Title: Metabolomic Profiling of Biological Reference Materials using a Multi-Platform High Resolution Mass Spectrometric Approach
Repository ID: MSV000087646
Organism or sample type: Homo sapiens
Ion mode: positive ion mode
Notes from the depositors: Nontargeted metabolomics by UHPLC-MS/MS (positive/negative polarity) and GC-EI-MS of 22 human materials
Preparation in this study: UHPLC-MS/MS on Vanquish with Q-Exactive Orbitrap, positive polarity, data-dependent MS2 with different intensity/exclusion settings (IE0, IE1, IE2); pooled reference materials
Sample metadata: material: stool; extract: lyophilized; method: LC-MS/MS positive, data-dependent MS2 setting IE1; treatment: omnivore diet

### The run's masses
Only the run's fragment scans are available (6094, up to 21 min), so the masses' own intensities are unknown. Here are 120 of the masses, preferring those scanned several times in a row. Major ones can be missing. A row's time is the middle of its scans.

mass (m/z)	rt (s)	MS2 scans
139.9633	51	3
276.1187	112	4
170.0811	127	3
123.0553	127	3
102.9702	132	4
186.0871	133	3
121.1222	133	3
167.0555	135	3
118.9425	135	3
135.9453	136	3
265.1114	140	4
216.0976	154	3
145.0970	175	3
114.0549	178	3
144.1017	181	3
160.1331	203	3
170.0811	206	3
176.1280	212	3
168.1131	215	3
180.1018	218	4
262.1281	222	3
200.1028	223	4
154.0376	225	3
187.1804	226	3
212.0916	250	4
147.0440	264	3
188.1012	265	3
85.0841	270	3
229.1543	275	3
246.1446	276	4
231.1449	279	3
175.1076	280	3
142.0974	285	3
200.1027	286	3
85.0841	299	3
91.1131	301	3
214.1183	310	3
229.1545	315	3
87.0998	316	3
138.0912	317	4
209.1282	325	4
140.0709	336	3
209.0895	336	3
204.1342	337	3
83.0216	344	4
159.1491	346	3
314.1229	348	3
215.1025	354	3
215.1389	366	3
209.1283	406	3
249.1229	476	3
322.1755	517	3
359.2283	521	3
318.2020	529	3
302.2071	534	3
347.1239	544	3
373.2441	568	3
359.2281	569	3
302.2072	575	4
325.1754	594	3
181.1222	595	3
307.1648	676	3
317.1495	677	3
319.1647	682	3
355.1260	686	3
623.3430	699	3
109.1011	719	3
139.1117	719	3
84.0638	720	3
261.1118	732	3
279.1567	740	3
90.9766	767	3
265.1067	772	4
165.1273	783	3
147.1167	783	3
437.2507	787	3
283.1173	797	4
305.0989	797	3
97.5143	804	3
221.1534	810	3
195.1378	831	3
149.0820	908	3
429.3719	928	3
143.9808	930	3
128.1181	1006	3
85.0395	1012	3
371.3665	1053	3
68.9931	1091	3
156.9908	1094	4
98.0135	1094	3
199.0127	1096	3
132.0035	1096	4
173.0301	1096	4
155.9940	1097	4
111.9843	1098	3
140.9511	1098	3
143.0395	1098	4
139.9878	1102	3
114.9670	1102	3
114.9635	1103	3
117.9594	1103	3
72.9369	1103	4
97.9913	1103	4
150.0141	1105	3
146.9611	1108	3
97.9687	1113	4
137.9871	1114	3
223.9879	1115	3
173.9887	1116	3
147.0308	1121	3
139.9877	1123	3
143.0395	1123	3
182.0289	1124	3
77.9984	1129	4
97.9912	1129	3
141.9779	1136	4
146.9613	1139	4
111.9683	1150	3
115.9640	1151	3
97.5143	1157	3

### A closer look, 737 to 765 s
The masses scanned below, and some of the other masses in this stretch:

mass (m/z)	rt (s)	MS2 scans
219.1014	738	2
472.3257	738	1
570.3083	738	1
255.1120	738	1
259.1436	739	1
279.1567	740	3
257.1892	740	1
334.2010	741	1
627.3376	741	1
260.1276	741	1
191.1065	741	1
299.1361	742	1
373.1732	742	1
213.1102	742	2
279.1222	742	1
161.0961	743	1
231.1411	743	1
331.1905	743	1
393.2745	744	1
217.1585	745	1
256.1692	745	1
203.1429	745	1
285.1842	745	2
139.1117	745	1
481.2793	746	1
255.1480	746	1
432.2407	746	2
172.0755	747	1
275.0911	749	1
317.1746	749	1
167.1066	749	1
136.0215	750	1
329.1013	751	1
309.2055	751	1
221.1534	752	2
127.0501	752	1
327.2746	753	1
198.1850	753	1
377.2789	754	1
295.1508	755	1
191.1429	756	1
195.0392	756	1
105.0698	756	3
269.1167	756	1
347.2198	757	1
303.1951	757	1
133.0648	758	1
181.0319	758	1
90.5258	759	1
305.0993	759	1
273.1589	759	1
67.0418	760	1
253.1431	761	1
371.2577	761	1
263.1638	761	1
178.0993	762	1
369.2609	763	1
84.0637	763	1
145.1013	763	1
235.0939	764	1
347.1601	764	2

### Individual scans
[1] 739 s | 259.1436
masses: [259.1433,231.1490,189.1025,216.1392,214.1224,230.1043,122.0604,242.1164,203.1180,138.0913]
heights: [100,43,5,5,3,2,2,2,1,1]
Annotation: Best ion formula, uncertain: C15H19N2O2+.
Annotated peaks:
  259.1433: C15H19N2O2+ (precursor)
  231.1490: C14H19N2O+ loss of CO
  216.1392: C14H18NO+ loss of HNCO
  214.1224: C14H16NO+ loss of CH3NO
  189.1025: C11H13N2O+ loss of C4H6O
  122.0604: C7H8NO+

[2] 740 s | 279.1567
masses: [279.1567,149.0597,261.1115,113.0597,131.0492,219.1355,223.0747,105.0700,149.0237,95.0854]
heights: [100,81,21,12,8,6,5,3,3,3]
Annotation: Best ion formula, uncertain: C14H24NaO4+. This ion alone may not settle the call.
Annotated peaks:
  279.1567: C14H24NaO4+ (precursor)
  219.1355: C12H20NaO2+ loss of C2H4O2
  149.0597: C9H9O2+
  131.0492: C9H7O+
  113.0597: C6H9O2+
  105.0700: C8H9+
  95.0854: C7H11+

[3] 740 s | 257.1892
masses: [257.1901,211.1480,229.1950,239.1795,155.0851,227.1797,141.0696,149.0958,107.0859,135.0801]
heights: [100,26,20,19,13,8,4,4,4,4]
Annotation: The ion is C18H25O+.
Annotated peaks:
  257.1901: C18H25O+ (precursor)
  239.1795: C18H23+ loss of H2O
  229.1950: C17H25+ loss of CO
  227.1797: C17H23+ loss of CH2O
  211.1480: C16H19+ loss of C2H6O
  155.0851: C12H11+
  149.0958: C10H13O+
  141.0696: C11H9+
  135.0801: C9H11O+
  107.0859: C8H11+

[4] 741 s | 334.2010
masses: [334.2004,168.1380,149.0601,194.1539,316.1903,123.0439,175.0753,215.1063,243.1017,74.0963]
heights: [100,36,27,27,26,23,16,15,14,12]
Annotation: Ion C19H28NO4+, likely [M+H]+ of C19H27NO4; structure open.
Structure candidates for C19H27NO4 [M+H]+, most likely first:
  CC(C)CNC(=O)C=CC=CCC(O)CCc1ccc(O)c(O)c1 (in silico) 17%
  none of these 83%
Annotated peaks:
  334.2004: C19H28NO4+ (precursor)
  316.1903: C19H26NO3+ loss of H2O
  215.1063: C14H15O2+
  194.1539: C12H20NO+
  175.0753: C11H11O2+
  168.1380: C10H18NO+
  149.0601: C9H9O2+
  123.0439: C7H7O2+
  74.0963: C4H12N+

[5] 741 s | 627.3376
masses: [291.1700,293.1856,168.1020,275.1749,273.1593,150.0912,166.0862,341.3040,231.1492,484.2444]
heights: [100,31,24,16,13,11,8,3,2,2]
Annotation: The ion is C33H47N4O8+. Class: Tetrapyrroles and derivatives.
Annotated peaks:
  293.1856: C16H25N2O3+
  291.1700: C16H23N2O3+
  275.1749: C16H23N2O2+
  273.1593: C16H21N2O2+
  168.1020: C9H14NO2+
  166.0862: C9H12NO2+
  150.0912: C9H12NO+

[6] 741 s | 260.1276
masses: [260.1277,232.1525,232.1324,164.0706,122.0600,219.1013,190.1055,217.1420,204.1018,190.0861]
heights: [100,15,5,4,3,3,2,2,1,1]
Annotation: The ion is C15H18NO3+. This ion alone may not settle the call.

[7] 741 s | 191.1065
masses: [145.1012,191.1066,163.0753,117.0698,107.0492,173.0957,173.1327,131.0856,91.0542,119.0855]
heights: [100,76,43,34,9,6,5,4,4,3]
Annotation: The ion is C12H15O2+. Possibly formed in the source.
Annotated peaks:
  191.1066: C12H15O2+ (precursor)
  173.0957: C12H13O+ loss of H2O
  163.0753: C10H11O2+ loss of C2H4
  145.1012: C11H13+ loss of CH2O2
  117.0698: C9H9+ loss of C3H6O2
  107.0492: C7H7O+ loss of C5H8O

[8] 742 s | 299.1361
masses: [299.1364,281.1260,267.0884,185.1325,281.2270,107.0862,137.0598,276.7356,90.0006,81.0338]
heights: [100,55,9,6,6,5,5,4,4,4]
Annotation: Best ion formula, uncertain: C15H20N2NaO3+.
Annotated peaks:
  299.1364: C15H20N2NaO3+ (precursor)
  281.1260: C15H18N2NaO2+ loss of H2O
  185.1325: C14H17+
  137.0598: C8H9O2+
  107.0862: C8H11+
  81.0338: C5H5O+

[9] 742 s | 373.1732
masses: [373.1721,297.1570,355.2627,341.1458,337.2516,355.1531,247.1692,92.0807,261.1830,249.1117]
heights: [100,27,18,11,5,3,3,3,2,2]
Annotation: Not annotated.

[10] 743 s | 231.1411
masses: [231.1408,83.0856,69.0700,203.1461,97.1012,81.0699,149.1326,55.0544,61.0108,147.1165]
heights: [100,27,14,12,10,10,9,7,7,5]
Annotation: The ion is C12H23O2S+.
Annotated peaks:
  231.1408: C12H23O2S+ (precursor)
  203.1461: C11H23OS+ loss of CO
  149.1326: C11H17+
  147.1165: C11H15+
  97.1012: C7H13+
  83.0856: C6H11+
  81.0699: C6H9+
  69.0700: C5H9+
  61.0108: C2H5S+
  55.0544: C4H7+

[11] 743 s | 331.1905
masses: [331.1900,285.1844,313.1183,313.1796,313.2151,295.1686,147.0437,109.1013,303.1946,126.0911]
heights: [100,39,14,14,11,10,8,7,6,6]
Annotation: The ion is C20H27O4+.
Annotated peaks:
  331.1900: C20H27O4+ (precursor)
  313.1796: C20H25O3+ loss of H2O
  303.1946: C19H27O3+ loss of CO
  295.1686: C20H23O2+ loss of 2 H2O
  285.1844: C19H25O2+ loss of CH2O2
  147.0437: C9H7O2+
  109.1013: C8H13+

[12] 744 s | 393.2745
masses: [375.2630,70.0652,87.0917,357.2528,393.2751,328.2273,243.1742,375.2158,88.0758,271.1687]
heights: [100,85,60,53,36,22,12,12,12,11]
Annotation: Ion C22H37N2O4+, likely [M+H]+ of C22H36N2O4; structure open.
Annotated peaks:
  393.2751: C22H37N2O4+ (precursor)
  375.2630: C22H35N2O3+ loss of H2O
  357.2528: C22H33N2O2+ loss of 2 H2O
  328.2273: C21H30NO2+
  243.1742: C17H23O+
  88.0758: C4H10NO+
  87.0917: C4H11N2+
  70.0652: C4H8N+

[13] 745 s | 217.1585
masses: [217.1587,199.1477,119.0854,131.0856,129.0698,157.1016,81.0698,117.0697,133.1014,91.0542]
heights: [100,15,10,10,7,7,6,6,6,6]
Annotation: The ion is C15H21O+.
Annotated peaks:
  217.1587: C15H21O+ (precursor)
  199.1477: C15H19+ loss of H2O
  157.1016: C12H13+ loss of C3H8O
  133.1014: C10H13+ loss of C5H8O
  131.0856: C10H11+ loss of C5H10O
  129.0698: C10H9+ loss of C5H12O
  119.0854: C9H11+ loss of C6H10O
  117.0697: C9H9+
  91.0542: C7H7+
  81.0698: C6H9+

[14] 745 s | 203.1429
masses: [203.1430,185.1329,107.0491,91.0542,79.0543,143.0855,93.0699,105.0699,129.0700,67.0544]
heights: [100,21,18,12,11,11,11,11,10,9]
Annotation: The ion is C14H19O+.
Annotated peaks:
  203.1430: C14H19O+ (precursor)
  185.1329: C14H17+ loss of H2O
  143.0855: C11H11+ loss of C3H8O
  129.0700: C10H9+ loss of C4H10O
  107.0491: C7H7O+ loss of C7H12
  105.0699: C8H9+ loss of C6H10O
  93.0699: C7H9+
  91.0542: C7H7+
  79.0543: C6H7+
  67.0544: C5H7+

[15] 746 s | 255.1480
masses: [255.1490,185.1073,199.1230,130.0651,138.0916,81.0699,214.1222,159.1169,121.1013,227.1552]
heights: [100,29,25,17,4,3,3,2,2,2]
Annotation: The ion is C16H19N2O+. Class: Indoles and derivatives.
Annotated peaks:
  255.1490: C16H19N2O+ (precursor)
  214.1222: C14H16NO+ loss of C2H3N
  199.1230: C13H15N2+ loss of C3H4O
  185.1073: C12H13N2+ loss of C4H6O
  159.1169: C12H15+ loss of C4H4N2O
  138.0916: C8H12NO+
  130.0651: C9H8N+
  121.1013: C9H13+
  81.0699: C6H9+

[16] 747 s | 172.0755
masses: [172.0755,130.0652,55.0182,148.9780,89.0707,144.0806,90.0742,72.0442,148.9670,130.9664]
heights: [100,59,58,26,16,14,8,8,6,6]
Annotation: [M+H-H2O]+ of C11H11NO2; best candidate, uncertain: Indole-3-propionic acid, O=C(O)CCc1c[nH]c2ccccc12.
Structure candidates for C11H11NO2 [M+H-H2O]+, most likely first:
  Indole-3-propionic acid, O=C(O)CCc1c[nH]c2ccccc12 54%
  none of these 46%
Annotated peaks:
  172.0755: C11H10NO+ (precursor)
  144.0806: C10H10N+ loss of CO
  130.0652: C9H8N+ loss of C2H2O
  72.0442: C3H6NO+
  55.0182: C3H3O+

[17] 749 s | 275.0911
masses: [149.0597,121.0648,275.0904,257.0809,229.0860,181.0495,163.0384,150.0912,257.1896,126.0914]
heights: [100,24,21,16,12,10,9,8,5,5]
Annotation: Ion C15H15O5+, likely [M+H]+ of C15H14O5; structure open.
Structure candidates for C15H14O5 [M+H]+, most likely first:
  6'-Hydroxy-O-desmethylangolensin, CC(C(=O)c1c(O)cc(O)cc1O)c1ccc(O)cc1 27%
  3'-Hydroxy-O-desmethylangolensin, CC(C(=O)c1ccc(O)c(O)c1O)c1ccc(O)cc1 17%
  5'-Hydroxy-O-desmethylangolensin, CC(C(=O)c1cc(O)c(O)cc1O)c1ccc(O)cc1 14%
  2,5-dihydroxy-4-[1-(4-hydroxyphenyl)ethyl]benzoic acid, CC(c1ccc(O)cc1)c1cc(O)c(C(=O)O)cc1O 4%
  none of these 38%
Annotated peaks:
  275.0904: C15H15O5+ (precursor)
  257.0809: C15H13O4+ loss of H2O
  229.0860: C14H13O3+ loss of CH2O2
  181.0495: C9H9O4+ loss of C6H6O
  163.0384: C9H7O3+
  149.0597: C9H9O2+
  121.0648: C8H9O+

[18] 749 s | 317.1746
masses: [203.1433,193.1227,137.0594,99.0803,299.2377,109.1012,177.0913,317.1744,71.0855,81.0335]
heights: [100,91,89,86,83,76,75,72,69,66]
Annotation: The ion is C19H25O4+.
Annotated peaks:
  317.1744: C19H25O4+ (precursor)
  203.1433: C14H19O+
  193.1227: C12H17O2+
  177.0913: C11H13O2+
  137.0594: C8H9O2+
  109.1012: C8H13+
  99.0803: C6H11O+
  81.0335: C5H5O+
  71.0855: C5H11+

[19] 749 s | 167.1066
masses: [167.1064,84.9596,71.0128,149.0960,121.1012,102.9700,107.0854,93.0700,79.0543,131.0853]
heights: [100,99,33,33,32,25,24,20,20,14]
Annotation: The ion is C10H15O2+.
Annotated peaks:
  167.1064: C10H15O2+ (precursor)
  149.0960: C10H13O+ loss of H2O
  131.0853: C10H11+ loss of 2 H2O
  121.1012: C9H13+ loss of CH2O2
  107.0854: C8H11+ loss of C2H4O2
  93.0700: C7H9+ loss of C3H6O2
  79.0543: C6H7+ loss of C4H8O2
  71.0128: C3H3O2+ loss of C7H12

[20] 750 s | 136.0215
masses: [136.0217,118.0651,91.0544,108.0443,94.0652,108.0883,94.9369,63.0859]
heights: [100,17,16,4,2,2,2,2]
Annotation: Best ion formula, uncertain: C7H6NS+. This scan alone may not settle the call.

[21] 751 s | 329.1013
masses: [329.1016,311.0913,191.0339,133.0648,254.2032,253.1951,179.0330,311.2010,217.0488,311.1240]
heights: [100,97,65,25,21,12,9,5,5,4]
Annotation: Ion C18H17O6+, likely [M+H]+ of C18H16O6; structure open.
Annotated peaks:
  329.1016: C18H17O6+ (precursor)
  311.0913: C18H15O5+ loss of H2O
  217.0488: C12H9O4+
  191.0339: C10H7O4+
  179.0330: C9H7O4+
  133.0648: C9H9O+

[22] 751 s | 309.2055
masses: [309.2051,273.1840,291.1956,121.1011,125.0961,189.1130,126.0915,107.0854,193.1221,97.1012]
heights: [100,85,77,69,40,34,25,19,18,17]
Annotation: The ion is C18H29O4+.
Annotated peaks:
  309.2051: C18H29O4+ (precursor)
  291.1956: C18H27O3+ loss of H2O
  273.1840: C18H25O2+ loss of 2 H2O
  193.1221: C12H17O2+
  189.1130: C9H17O4+
  125.0961: C8H13O+
  121.1011: C9H13+
  107.0854: C8H11+
  97.1012: C7H13+

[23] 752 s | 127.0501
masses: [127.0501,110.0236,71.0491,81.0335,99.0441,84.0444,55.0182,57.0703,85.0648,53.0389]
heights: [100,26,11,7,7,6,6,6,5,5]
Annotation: [M+H]+ of C5H6N2O2, probably Thymine, Cc1cnc(O)nc1O. Class: Diazines.
Structure candidates for C5H6N2O2 [M+H]+, most likely first:
  Thymine, Cc1cnc(O)nc1O 86%
  none of these 14%
Annotated peaks:
  127.0501: C5H7N2O2+ (precursor)
  110.0236: C5H4NO2+ loss of NH3
  84.0444: C4H6NO+ loss of HNCO
  71.0491: C4H7O+ loss of CN2O
  55.0182: C3H3O+ loss of C2H4N2O
  53.0389: C4H5+ loss of CH2N2O2

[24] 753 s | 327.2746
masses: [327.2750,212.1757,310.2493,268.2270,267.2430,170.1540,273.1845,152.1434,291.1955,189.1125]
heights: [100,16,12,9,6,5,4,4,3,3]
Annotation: Ion C17H35N4O2+, likely [M+H]+ of C17H34N4O2; structure open.
Annotated peaks:
  327.2750: C17H35N4O2+ (precursor)
  310.2493: C17H32N3O2+ loss of NH3
  268.2270: C16H30NO2+ loss of CH5N3
  267.2430: C16H31N2O+ loss of CH4N2O
  212.1757: C11H22N3O+
  170.1540: C10H20NO+
  152.1434: C10H18N+

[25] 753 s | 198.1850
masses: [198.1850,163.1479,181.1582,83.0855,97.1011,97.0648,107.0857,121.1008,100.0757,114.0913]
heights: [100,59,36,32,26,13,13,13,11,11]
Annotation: The ion is C12H24NO+.
Annotated peaks:
  198.1850: C12H24NO+ (precursor)
  181.1582: C12H21O+ loss of NH3
  163.1479: C12H19+ loss of H2O + NH3
  121.1008: C9H13+
  114.0913: C6H12NO+ loss of C6H12
  107.0857: C8H11+
  100.0757: C5H10NO+ loss of C7H14
  97.1011: C7H13+
  97.0648: C6H9O+
  83.0855: C6H11+

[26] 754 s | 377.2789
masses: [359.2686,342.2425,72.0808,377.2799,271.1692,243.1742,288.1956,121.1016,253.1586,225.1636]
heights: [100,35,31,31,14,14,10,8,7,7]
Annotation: Best ion formula, uncertain: C22H37N2O3+.
Annotated peaks:
  377.2799: C22H37N2O3+ (precursor)
  359.2686: C22H35N2O2+ loss of H2O
  342.2425: C22H32NO2+ loss of H2O + NH3
  288.1956: C18H26NO2+ loss of C4H11NO
  243.1742: C17H23O+
  121.1016: C9H13+
  72.0808: C4H10N+

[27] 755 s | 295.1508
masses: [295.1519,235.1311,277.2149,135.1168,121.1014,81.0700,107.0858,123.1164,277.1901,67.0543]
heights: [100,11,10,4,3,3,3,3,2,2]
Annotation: Fragments with one fitting formula: 135.1168 C10H15+, 123.1164 C9H15+, 121.1014 C9H13+, 107.0858 C8H11+, 81.0700 C6H9+, 67.0543 C5H7+.

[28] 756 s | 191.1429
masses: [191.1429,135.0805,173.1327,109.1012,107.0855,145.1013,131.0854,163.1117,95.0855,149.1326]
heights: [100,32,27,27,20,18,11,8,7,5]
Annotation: The ion is C13H19O+.
Structure candidates for C13H18O [M+H]+, most likely first:
  4-(2,6,6-trimethylcyclohex-2-en-1-ylidene)but-3-en-2-one, CC(=O)C=C=C1C(C)=CCCC1(C)C 25%
  4-(6,6-dimethyl-2-bicyclo[3.1.1]hept-2-enyl)but-3-en-2-one, CC(=O)C=CC1=CCC2CC1C2(C)C 7%
  6,10-dimethylundeca-3,5,7,9-tetraen-2-one, CC(=O)C=CC=C(C)C=CC=C(C)C 4%
  CC(=O)C=CC1=C(C)CC2C1C2(C)C 4%
  none of these 60%
Annotated peaks:
  191.1429: C13H19O+ (precursor)
  173.1327: C13H17+ loss of H2O
  163.1117: C11H15O+ loss of C2H4
  149.1326: C11H17+ loss of C2H2O
  145.1013: C11H13+ loss of C2H6O
  135.0805: C9H11O+ loss of C4H8
  131.0854: C10H11+ loss of C3H8O
  109.1012: C8H13+ loss of C5H6O
  107.0855: C8H11+ loss of C5H8O
  95.0855: C7H11+ loss of C6H8O

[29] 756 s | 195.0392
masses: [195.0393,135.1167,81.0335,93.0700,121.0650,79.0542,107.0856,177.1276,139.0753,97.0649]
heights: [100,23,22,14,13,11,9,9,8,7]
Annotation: Fragments with one fitting formula: 81.0335 C5H5O+.

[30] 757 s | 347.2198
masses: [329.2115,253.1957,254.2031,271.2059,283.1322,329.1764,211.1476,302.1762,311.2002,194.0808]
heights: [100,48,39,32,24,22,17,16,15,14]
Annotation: Best ion formula, uncertain: C21H31O4+. This scan alone may not settle the call.
Annotated peaks:
  329.2115: C21H29O3+ loss of H2O
  311.2002: C21H27O2+ loss of 2 H2O
  271.2059: C19H27O+ loss of C2H4O3
  254.2031: C19H26+•
  253.1957: C19H25+ loss of C2H6O4
  211.1476: C16H19+

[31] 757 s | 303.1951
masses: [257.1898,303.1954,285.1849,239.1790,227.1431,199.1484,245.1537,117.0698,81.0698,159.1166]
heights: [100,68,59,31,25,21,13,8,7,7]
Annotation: The ion is C19H27O3+.
Annotated peaks:
  303.1954: C19H27O3+ (precursor)
  285.1849: C19H25O2+ loss of H2O
  257.1898: C18H25O+ loss of CH2O2
  245.1537: C16H21O2+ loss of C3H6O
  239.1790: C18H23+ loss of CH2O2 + H2O
  227.1431: C16H19O+ loss of C3H8O2
  199.1484: C15H19+
  159.1166: C12H15+
  117.0698: C9H9+
  81.0698: C6H9+

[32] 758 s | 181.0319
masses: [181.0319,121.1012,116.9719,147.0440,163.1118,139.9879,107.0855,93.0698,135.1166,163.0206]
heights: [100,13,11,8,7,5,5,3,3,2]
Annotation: Mass differences fit H2O to 163.0206, H2S to 147.0440. Fragments with one fitting formula: 93.0698 C7H9+.

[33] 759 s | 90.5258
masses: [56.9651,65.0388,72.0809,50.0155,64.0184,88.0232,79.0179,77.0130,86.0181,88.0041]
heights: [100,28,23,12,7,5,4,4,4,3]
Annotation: Not annotated.

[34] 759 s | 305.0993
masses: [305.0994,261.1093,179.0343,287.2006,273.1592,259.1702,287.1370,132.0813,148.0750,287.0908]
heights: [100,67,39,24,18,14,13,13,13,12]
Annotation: Best ion formula, uncertain: C14H18NaO6+. This scan alone may not settle the call.

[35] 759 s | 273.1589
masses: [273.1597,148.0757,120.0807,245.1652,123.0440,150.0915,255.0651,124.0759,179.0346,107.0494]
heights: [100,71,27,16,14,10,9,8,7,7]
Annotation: Formula candidates: C16H21N2O2+ 0.68. If right, neutral C16H20N2O2, [M+H]+. If C16H21N2O2+: assigned ions: 245.1652 C15H21N2O+, 150.0915 C9H12NO+, 148.0757 C9H10NO+, 124.0759 C7H10NO+, 123.0440 C7H7O2+, 120.0807 C8H10N+, 107.0494 C7H7O+. Mass differences fit CO to 245.1652.

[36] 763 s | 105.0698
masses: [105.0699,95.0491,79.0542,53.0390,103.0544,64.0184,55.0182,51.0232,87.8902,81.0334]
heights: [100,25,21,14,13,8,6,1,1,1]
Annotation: The ion is C8H9+.

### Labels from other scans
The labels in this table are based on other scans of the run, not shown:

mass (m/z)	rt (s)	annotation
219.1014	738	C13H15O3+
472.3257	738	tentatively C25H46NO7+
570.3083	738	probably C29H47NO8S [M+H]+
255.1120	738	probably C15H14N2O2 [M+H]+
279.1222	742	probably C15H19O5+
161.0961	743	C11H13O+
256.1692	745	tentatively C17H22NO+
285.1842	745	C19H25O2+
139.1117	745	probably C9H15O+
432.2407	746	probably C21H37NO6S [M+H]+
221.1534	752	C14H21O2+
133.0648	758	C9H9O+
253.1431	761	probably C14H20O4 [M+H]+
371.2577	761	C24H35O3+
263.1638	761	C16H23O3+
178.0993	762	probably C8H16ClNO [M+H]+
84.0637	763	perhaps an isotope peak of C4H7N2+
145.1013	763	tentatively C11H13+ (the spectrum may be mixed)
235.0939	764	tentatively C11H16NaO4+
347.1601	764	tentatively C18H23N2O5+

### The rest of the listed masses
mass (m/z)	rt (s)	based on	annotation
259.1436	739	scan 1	tentatively C15H19N2O2+
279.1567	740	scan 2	tentatively C14H24NaO4+
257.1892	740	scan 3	C18H25O+
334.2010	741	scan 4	probably C19H27NO4 [M+H]+
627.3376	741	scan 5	C33H47N4O8+
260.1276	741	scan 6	probably C15H18NO3+
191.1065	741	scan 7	C12H15O2+
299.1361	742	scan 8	tentatively C15H20N2NaO3+
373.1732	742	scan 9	unassigned
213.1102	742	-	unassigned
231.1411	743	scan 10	C12H23O2S+
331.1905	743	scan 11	C20H27O4+
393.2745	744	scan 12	probably C22H36N2O4 [M+H]+
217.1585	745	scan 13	C15H21O+
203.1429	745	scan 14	C14H19O+
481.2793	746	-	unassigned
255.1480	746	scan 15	C16H19N2O+
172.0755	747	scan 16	tentatively Indole-3-propionic acid, C11H11NO2 [M+H-H2O]+
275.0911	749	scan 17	probably C15H14O5 [M+H]+
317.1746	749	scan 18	C19H25O4+
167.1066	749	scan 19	C10H15O2+
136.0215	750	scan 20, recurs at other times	tentatively C7H6NS+ (perhaps background, or a peak's tail)
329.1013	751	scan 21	probably C18H16O6 [M+H]+
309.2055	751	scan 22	C18H29O4+
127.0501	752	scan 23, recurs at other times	likely Thymine, C5H6N2O2 [M+H]+ (perhaps background, or a peak's tail)
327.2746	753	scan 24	probably C17H34N4O2 [M+H]+
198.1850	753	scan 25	C12H24NO+
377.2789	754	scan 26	tentatively C22H37N2O3+
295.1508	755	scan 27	unassigned
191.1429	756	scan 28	C13H19O+
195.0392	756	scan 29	unassigned
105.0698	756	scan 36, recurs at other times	probably C8H9+ (perhaps background, or a peak's tail)
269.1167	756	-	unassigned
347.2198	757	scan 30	tentatively C21H31O4+
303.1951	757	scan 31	C19H27O3+
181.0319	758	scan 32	unassigned
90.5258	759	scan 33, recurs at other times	unassigned (perhaps background, or a peak's tail)
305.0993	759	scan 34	tentatively C14H18NaO6+
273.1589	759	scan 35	unassigned
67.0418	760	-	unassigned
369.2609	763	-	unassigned